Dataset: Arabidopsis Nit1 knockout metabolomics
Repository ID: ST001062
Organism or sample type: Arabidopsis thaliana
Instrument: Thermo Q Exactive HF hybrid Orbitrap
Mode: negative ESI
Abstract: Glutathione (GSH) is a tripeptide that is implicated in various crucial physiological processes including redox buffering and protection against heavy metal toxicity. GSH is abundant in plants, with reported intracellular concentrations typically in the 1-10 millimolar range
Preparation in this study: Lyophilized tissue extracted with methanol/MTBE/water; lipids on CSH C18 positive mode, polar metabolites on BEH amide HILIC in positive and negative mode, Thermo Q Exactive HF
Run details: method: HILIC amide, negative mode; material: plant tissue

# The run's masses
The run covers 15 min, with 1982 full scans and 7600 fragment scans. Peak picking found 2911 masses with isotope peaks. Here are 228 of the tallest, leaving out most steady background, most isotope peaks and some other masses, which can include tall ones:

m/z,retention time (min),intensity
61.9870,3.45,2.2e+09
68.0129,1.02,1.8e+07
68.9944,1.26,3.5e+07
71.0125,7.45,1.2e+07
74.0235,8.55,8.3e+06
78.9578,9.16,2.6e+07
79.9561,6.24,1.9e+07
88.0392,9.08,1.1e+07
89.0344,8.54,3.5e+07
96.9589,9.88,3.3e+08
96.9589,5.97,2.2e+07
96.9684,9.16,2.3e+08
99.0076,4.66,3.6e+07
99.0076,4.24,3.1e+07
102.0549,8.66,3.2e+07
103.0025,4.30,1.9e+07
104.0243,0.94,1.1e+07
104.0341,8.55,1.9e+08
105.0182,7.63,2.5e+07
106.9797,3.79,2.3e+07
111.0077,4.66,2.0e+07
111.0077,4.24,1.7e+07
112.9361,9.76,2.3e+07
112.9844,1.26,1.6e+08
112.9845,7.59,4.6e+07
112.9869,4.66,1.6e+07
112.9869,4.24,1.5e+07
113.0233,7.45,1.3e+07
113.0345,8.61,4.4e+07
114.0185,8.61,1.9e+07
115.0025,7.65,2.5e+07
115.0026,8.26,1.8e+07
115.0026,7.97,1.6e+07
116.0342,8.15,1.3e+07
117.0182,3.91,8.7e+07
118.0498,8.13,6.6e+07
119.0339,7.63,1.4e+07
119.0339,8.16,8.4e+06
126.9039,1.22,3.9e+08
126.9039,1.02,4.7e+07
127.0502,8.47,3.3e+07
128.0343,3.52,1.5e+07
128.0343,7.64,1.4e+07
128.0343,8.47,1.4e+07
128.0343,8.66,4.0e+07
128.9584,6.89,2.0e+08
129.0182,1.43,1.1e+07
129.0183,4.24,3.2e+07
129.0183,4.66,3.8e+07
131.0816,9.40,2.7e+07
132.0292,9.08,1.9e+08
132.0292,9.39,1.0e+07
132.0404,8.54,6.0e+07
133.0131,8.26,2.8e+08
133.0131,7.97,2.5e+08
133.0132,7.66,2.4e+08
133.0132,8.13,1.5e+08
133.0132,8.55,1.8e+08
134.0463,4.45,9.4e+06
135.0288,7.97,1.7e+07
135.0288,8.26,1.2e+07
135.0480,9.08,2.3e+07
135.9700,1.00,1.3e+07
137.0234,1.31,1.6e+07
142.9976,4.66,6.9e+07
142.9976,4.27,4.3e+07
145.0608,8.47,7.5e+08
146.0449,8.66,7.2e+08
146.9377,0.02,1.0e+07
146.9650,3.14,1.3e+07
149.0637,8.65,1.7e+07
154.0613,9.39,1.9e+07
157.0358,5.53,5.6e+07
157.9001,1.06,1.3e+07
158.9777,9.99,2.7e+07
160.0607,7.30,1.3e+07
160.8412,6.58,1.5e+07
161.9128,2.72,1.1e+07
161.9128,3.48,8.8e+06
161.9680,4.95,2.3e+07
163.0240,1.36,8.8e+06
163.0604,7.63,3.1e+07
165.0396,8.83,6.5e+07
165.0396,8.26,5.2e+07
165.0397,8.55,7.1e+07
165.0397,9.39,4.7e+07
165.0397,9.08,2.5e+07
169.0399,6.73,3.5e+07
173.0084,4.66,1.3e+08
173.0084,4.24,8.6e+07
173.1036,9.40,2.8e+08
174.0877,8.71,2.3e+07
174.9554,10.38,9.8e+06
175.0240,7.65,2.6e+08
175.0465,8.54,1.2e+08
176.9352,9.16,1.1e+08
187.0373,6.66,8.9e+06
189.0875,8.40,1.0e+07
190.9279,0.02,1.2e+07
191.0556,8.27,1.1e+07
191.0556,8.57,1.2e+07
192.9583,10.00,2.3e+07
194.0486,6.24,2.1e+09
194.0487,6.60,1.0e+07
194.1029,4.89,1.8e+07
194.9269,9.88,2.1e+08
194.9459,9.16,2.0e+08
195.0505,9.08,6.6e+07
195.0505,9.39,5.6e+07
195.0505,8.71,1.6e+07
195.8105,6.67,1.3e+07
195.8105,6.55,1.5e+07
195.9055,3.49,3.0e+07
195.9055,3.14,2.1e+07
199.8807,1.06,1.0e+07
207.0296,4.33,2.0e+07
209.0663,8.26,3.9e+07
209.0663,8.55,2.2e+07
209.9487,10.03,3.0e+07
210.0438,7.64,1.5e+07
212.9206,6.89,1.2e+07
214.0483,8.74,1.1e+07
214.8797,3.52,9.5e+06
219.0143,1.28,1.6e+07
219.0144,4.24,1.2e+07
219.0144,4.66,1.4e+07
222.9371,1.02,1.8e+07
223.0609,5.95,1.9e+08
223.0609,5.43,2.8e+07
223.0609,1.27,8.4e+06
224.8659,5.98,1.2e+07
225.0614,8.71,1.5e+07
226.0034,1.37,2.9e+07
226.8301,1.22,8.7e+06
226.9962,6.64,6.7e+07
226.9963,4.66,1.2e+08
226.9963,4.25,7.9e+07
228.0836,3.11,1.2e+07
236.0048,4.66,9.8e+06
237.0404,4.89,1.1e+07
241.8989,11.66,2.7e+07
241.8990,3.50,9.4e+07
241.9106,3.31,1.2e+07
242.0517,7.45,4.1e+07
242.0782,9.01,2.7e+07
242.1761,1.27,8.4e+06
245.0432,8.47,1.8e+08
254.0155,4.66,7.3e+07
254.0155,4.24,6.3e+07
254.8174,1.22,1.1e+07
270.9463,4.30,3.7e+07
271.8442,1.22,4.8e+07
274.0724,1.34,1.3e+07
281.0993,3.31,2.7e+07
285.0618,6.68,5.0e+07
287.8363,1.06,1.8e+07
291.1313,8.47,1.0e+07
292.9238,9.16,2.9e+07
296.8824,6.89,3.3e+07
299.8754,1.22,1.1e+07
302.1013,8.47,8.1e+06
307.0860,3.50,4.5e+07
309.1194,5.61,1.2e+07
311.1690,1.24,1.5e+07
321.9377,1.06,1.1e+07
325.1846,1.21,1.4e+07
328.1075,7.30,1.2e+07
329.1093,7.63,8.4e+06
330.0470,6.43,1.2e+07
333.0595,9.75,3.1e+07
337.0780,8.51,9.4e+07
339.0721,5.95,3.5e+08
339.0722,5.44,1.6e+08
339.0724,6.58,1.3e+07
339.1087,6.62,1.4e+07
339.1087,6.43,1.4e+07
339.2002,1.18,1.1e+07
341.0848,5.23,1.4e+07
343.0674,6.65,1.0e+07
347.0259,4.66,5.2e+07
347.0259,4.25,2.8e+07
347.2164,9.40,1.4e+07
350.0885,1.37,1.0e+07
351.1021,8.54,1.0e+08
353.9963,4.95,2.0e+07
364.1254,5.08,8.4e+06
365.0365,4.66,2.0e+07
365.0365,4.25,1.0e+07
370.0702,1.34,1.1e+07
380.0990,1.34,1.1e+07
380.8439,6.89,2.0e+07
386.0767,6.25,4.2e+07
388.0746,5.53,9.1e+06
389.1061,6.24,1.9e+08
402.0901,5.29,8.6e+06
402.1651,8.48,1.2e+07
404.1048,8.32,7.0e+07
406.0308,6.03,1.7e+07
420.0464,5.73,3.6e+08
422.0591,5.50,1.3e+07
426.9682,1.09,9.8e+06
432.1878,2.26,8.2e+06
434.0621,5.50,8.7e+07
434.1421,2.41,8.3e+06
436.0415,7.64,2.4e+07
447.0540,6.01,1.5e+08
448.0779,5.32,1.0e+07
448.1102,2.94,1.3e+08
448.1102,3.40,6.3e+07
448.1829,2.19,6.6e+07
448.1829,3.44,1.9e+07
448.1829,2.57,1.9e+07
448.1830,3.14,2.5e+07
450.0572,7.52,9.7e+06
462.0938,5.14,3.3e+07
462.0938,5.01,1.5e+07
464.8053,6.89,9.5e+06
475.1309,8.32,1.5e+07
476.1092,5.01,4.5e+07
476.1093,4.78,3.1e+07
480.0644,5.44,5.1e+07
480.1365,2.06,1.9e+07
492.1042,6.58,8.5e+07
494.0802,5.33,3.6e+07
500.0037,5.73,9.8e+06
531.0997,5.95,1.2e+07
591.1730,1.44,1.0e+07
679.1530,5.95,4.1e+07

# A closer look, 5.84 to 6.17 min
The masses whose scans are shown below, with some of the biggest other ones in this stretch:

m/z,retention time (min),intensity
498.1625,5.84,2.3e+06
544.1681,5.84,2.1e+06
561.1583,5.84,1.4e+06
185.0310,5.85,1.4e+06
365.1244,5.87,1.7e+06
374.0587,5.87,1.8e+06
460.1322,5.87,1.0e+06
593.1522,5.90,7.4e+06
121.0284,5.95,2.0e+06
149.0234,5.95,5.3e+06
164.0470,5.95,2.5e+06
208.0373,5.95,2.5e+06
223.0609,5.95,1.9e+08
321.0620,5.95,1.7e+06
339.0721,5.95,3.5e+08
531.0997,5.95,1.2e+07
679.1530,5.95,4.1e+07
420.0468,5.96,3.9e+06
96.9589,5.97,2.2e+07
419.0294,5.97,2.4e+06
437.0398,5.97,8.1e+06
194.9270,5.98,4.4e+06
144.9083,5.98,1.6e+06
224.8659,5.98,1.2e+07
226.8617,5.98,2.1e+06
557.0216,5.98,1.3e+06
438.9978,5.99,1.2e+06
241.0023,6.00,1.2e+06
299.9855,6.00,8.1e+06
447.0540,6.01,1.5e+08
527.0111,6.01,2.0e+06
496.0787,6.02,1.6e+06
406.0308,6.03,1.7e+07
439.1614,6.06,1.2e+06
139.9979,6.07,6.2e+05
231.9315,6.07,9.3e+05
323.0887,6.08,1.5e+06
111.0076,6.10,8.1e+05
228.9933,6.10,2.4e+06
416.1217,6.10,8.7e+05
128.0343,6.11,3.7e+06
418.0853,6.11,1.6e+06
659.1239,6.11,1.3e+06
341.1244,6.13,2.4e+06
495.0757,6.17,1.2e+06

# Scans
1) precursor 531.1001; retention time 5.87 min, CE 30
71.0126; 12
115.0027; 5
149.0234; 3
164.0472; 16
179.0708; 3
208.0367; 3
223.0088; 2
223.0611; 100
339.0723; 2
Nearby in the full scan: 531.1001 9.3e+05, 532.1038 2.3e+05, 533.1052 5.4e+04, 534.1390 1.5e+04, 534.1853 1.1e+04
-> Ranked ion formulas (unconfirmed): C21H23O16- 0.63; C22H27O11S2- 0.08. Top candidate: [M-H]- of C21H24O16. Assuming C21H23O16-: fragment formulas: 223.0611 C11H11O5-, 115.0027 C4H3O4-, 71.0126 C3H3O2-. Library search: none.

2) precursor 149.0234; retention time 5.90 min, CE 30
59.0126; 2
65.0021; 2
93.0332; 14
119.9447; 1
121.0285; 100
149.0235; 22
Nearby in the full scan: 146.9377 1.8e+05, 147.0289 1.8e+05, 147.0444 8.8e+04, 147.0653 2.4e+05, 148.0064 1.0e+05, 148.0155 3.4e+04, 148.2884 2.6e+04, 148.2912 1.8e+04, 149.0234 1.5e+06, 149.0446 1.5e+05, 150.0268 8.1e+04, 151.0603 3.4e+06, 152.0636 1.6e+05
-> Ion formula probably C8H5O3-. (p = 0.90).
Fragment ions: 93.0332 C6H5O- | 121.0285 C7H5O2- | 149.0235 precursor

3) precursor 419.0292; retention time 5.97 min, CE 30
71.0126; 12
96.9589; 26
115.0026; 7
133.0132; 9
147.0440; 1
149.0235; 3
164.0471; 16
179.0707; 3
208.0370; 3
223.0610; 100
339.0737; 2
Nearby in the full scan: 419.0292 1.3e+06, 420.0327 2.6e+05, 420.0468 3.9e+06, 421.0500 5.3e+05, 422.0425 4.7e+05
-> Ion C15H15O12S-, likely [M-H]- of C15H16O12S; structure open.

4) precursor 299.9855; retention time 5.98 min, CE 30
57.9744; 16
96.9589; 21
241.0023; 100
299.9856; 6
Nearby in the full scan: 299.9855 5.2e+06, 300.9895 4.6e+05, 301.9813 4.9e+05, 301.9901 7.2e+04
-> Ion formula probably C7H10NO8S2-. (p = 0.50).
Fragment ions: 57.9744 CNS- | 96.9589 HO4S- | 241.0023 C6H9O8S- | 299.9856 precursor
Candidates for C7H11NO8S2 [M-H]-, with the chance of each: N#CSC1OC(COS(=O)(=O)O)C(O)C(O)C1O (in silico) 11% | something else 89%

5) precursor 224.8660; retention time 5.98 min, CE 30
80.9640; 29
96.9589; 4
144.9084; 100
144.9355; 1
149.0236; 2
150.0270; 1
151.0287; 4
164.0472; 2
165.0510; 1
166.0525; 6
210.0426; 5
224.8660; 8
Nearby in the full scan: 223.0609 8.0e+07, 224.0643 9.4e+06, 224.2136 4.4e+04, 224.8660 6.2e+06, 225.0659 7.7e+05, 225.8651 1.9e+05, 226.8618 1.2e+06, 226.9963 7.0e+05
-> Reads as inorganic or metal-containing ion. This scan alone may not settle the call. (p = 0.78)

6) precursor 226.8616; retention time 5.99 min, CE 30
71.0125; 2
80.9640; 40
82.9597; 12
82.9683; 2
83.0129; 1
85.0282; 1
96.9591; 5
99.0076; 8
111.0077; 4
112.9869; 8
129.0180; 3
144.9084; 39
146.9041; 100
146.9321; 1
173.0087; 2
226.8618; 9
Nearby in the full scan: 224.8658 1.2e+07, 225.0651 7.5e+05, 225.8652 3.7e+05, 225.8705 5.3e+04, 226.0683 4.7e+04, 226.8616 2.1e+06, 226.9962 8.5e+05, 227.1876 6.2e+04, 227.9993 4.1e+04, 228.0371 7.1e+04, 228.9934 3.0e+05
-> Reads as inorganic or metal-containing ion. (p = 0.80)

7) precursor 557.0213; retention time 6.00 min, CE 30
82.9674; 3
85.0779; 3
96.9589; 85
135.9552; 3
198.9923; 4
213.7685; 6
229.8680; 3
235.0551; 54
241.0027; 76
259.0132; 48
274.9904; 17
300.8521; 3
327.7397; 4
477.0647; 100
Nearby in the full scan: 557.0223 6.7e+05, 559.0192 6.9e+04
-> Ion formula probably C17H21N2O13S3-. (p = 0.62).
Fragment ions: 96.9589 HO4S- | 477.0647 C17H21N2O10S2-
Candidates for C17H22N2O13S3 [M-H]-, with the chance of each: COn1cc(CC(=NOS(=O)(=O)O)SC2OC(CO)C(O)C(OS(=O)(=O)O)C2O)c2ccccc21 (in silico) 15% | something else 85%

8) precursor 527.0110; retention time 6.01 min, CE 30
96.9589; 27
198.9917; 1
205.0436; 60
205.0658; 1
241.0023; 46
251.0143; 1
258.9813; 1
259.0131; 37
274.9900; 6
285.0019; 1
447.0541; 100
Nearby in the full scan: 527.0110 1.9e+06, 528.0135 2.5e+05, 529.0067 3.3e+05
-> Ion formula probably C16H19N2O12S3-. (p = 0.66).
Fragment ions: 96.9589 HO4S- | 447.0541 C16H19N2O9S2-
Candidates for C16H20N2O12S3 [M-H]-, with the chance of each: (N-Sulfoindol-3-yl)methylglucosinolate, O=S(=O)(O)ON=C(Cc1cn(S(=O)(=O)O)c2ccccc12)SC1OC(CO)C(O)C(O)C1O 11% | O=S(=O)(O)OCC1OC(SC(Cc2c[nH]c3ccccc23)=NOS(=O)(=O)O)C(O)C(O)C1O (in silico) 4% | O=S(=O)(O)ON=C(Cc1c[nH]c2ccccc12)SC1OC(CO)C(OS(=O)(=O)O)C(O)C1O (in silico) 3% | something else 82%

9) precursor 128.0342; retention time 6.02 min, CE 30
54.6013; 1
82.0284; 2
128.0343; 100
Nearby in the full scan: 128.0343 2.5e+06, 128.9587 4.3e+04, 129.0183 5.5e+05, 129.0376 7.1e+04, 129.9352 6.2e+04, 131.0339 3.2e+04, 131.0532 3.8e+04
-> Composition C5H6NO3-; not identified further. This scan alone may not settle the call. (p = 0.98).
Fragment ions: 82.0284 C4H4NO- | 128.0343 precursor

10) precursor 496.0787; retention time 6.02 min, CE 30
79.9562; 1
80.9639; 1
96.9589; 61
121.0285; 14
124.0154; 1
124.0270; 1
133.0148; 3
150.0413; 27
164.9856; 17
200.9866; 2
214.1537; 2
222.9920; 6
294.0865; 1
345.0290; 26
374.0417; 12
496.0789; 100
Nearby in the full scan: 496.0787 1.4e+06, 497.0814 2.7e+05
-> Ion formula probably C17H23N2O11S2-. What was isolated is the M+1 isotope of that ion. (p = 0.85)

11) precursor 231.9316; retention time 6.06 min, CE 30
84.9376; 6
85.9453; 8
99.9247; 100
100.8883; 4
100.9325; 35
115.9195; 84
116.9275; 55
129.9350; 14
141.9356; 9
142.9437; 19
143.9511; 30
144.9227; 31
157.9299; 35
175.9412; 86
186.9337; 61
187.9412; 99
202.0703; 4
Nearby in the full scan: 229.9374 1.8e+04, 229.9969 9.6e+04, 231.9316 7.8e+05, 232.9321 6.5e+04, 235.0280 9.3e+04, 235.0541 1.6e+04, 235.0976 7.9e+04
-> Reads as inorganic or metal-containing ion. (p = 0.80)

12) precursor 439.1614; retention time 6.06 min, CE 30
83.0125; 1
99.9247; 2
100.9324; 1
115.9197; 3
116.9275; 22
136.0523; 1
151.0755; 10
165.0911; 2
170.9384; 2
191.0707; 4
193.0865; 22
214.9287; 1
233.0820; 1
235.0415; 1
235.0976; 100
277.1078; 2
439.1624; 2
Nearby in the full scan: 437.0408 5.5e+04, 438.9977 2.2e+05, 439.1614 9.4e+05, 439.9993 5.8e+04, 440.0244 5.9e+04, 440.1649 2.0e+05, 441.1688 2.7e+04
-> Ion C21H27O10-, likely [M-H]- of C21H28O10; structure open. (p = 0.87).
Fragment ions: 151.0755 C9H11O2- | 191.0707 C11H11O3- | 193.0865 C11H13O3- | 235.0976 C13H15O4- | 439.1624 precursor

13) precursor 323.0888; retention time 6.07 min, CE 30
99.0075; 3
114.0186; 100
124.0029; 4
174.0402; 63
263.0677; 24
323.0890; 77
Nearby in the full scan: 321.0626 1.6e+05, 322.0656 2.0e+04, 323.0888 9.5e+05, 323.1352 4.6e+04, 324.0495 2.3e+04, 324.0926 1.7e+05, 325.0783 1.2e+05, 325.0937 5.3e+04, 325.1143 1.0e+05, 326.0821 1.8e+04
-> Neutral losses: C2H4O2 to 263.0677. Ranked ion formulas (unconfirmed): C14H15N2O7- 0.59. Top candidate: [M-H]- of C14H16N2O7. Assuming C14H15N2O7-: assigned ions: 263.0677 C12H11N2O5-, 174.0402 C6H8NO5-, 114.0186 C4H4NO3-. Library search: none.

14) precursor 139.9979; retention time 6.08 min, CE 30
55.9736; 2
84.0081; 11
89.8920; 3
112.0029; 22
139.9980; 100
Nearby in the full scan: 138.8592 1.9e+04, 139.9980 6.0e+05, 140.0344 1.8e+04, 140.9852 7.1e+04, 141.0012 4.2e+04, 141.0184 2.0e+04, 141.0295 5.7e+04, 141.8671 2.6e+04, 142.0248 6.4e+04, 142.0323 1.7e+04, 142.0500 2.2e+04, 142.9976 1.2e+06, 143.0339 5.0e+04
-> Ion C5H2NO4-, likely [M-H]- of C5H3NO4; structure open. (p = 0.77).
Fragment ions: 84.0081 C3H2NO2- | 112.0029 C4H2NO3- | 139.9980 precursor
Candidates for C5H3NO4 [M-H]-, with the chance of each: 5-hydroxy-3H-furo[2,3-d][1,3]oxazol-2-one, O=c1[nH]c2oc(O)cc2o1 6% | (2,5-dioxopyrrol-3-yl) formate, O=COC1=CC(=O)NC1=O 4% | (2,5-dioxopyrrol-1-yl) formate, O=CON1C(=O)C=CC1=O 3% | something else 87%

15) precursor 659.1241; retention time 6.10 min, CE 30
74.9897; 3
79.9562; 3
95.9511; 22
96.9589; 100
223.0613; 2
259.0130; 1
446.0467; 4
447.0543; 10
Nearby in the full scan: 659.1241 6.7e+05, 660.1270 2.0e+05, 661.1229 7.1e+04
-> Reads as inorganic or metal-containing ion. (p = 0.80)

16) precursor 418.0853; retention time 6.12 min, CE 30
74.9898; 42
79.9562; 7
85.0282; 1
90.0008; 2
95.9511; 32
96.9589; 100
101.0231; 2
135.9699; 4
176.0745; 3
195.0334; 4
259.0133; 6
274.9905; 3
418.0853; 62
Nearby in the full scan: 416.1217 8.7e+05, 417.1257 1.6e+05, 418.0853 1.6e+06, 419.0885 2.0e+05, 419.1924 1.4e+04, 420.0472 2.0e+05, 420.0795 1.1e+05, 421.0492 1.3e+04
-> Ion C13H24NO10S2-, likely [M-H]- of C13H25NO10S2; structure open. (p = 0.94).
Fragment ions: 74.9898 C2H3OS- | 96.9589 HO4S- | 135.9699 C2H2NO4S- | 259.0133 C6H11O9S- | 418.0853 precursor

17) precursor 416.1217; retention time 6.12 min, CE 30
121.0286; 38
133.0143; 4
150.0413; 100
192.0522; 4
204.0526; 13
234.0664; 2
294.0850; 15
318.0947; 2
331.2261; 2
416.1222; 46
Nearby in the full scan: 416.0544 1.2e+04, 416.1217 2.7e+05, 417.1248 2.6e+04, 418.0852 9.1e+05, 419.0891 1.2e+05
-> Ion C18H18N5O7-, likely [M-H]- of C18H19N5O7; structure open. (p = 0.86).
Fragment ions: 121.0286 C7H5O2- | 150.0413 C5H4N5O- | 294.0850 C16H12N3O3- | 416.1222 precursor

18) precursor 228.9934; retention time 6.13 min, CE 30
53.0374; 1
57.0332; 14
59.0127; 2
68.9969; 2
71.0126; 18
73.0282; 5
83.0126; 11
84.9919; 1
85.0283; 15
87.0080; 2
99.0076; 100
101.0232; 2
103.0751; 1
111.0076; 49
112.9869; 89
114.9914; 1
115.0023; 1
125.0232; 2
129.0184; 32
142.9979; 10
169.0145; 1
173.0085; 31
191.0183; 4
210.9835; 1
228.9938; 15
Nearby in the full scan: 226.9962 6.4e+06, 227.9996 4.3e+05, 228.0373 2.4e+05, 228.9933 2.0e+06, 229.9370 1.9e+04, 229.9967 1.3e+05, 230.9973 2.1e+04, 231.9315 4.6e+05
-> Ion formula probably C6H8ClO7-. What was isolated is the M+2 isotope of that ion. (p = 0.68)

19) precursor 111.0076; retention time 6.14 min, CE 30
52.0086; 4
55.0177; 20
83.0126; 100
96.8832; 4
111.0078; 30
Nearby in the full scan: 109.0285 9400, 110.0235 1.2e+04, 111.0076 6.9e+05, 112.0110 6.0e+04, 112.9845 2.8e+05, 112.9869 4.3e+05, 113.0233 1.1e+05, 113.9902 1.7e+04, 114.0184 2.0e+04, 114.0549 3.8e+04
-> Ion formula probably C5H3O3-. (p = 0.55).
Fragment ions: 55.0177 C3H3O- | 83.0126 C4H3O2- | 111.0078 precursor
Candidates for C5H4O3 [M-H]-, with the chance of each: 3-hydroxy-2H-pyran-2-one, O=c1occcc1O 29% | something else 71%

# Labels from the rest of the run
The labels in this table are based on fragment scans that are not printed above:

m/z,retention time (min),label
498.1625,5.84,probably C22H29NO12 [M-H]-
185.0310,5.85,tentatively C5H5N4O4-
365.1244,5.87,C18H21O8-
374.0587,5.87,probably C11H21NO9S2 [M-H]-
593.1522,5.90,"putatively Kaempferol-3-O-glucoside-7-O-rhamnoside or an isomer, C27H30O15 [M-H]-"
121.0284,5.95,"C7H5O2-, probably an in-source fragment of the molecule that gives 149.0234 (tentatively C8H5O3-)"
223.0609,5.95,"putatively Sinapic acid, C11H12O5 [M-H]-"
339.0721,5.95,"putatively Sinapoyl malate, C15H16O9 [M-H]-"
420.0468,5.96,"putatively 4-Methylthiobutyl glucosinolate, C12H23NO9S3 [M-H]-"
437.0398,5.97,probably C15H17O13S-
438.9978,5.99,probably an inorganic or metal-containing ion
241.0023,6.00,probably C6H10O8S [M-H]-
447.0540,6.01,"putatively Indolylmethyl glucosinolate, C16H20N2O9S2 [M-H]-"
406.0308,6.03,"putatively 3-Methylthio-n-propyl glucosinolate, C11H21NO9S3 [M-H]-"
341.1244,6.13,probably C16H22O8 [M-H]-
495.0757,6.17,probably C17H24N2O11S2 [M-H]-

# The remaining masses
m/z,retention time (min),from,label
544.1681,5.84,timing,probably [M+HCOO]- of the molecule that gives 498.1625 (C22H29NO12)
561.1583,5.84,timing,probably [M+NO3]- of the molecule that gives 498.1625 (C22H29NO12)
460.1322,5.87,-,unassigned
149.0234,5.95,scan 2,tentatively C8H5O3-
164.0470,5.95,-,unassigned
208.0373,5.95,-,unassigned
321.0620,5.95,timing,probably [M-H-H2O]- of the molecule that gives 339.0721 (putatively Sinapoyl malate)
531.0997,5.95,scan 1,unassigned
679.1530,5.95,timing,probably [2M-H]- of the molecule that gives 339.0721 (putatively Sinapoyl malate)
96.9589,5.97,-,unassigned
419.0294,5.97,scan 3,probably C15H16O12S [M-H]-
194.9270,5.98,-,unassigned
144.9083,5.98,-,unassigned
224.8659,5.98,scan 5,probably an inorganic or metal-containing ion
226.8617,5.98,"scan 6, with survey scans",probably an isotope peak of 224.8659
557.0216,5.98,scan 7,tentatively C17H21N2O13S3-
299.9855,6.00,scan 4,tentatively C7H10NO8S2-
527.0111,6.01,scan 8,tentatively C16H19N2O12S3-
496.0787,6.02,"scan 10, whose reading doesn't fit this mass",unassigned
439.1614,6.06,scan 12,probably C21H28O10 [M-H]-
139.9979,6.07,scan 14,probably C5H3NO4 [M-H]-
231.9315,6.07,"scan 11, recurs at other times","probably an inorganic or metal-containing ion (perhaps background, or a peak's tail)"
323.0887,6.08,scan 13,unassigned
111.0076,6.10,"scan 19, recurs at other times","tentatively C5H3O3- (perhaps background, or a peak's tail)"
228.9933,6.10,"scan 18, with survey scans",probably an isotope peak of 226.9962
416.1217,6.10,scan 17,probably C18H19N5O7 [M-H]-
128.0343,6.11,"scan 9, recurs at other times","probably C5H6NO3- (perhaps background, or a peak's tail)"
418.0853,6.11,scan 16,probably C13H25NO10S2 [M-H]-
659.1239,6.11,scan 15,probably an inorganic or metal-containing ion

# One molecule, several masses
- At 5.84 min, 3 masses probably come from one molecule, C22H29NO12: 498.1625 [M-H]-, 544.1681 [M+HCOO]- and 561.1583 [M+NO3]-.
- At 5.95 min, 3 masses probably come from one molecule, putatively Sinapoyl malate (C15H16O9): 339.0721 [M-H]-, 321.0620 [M-H-H2O]- and 679.1530 [2M-H]-.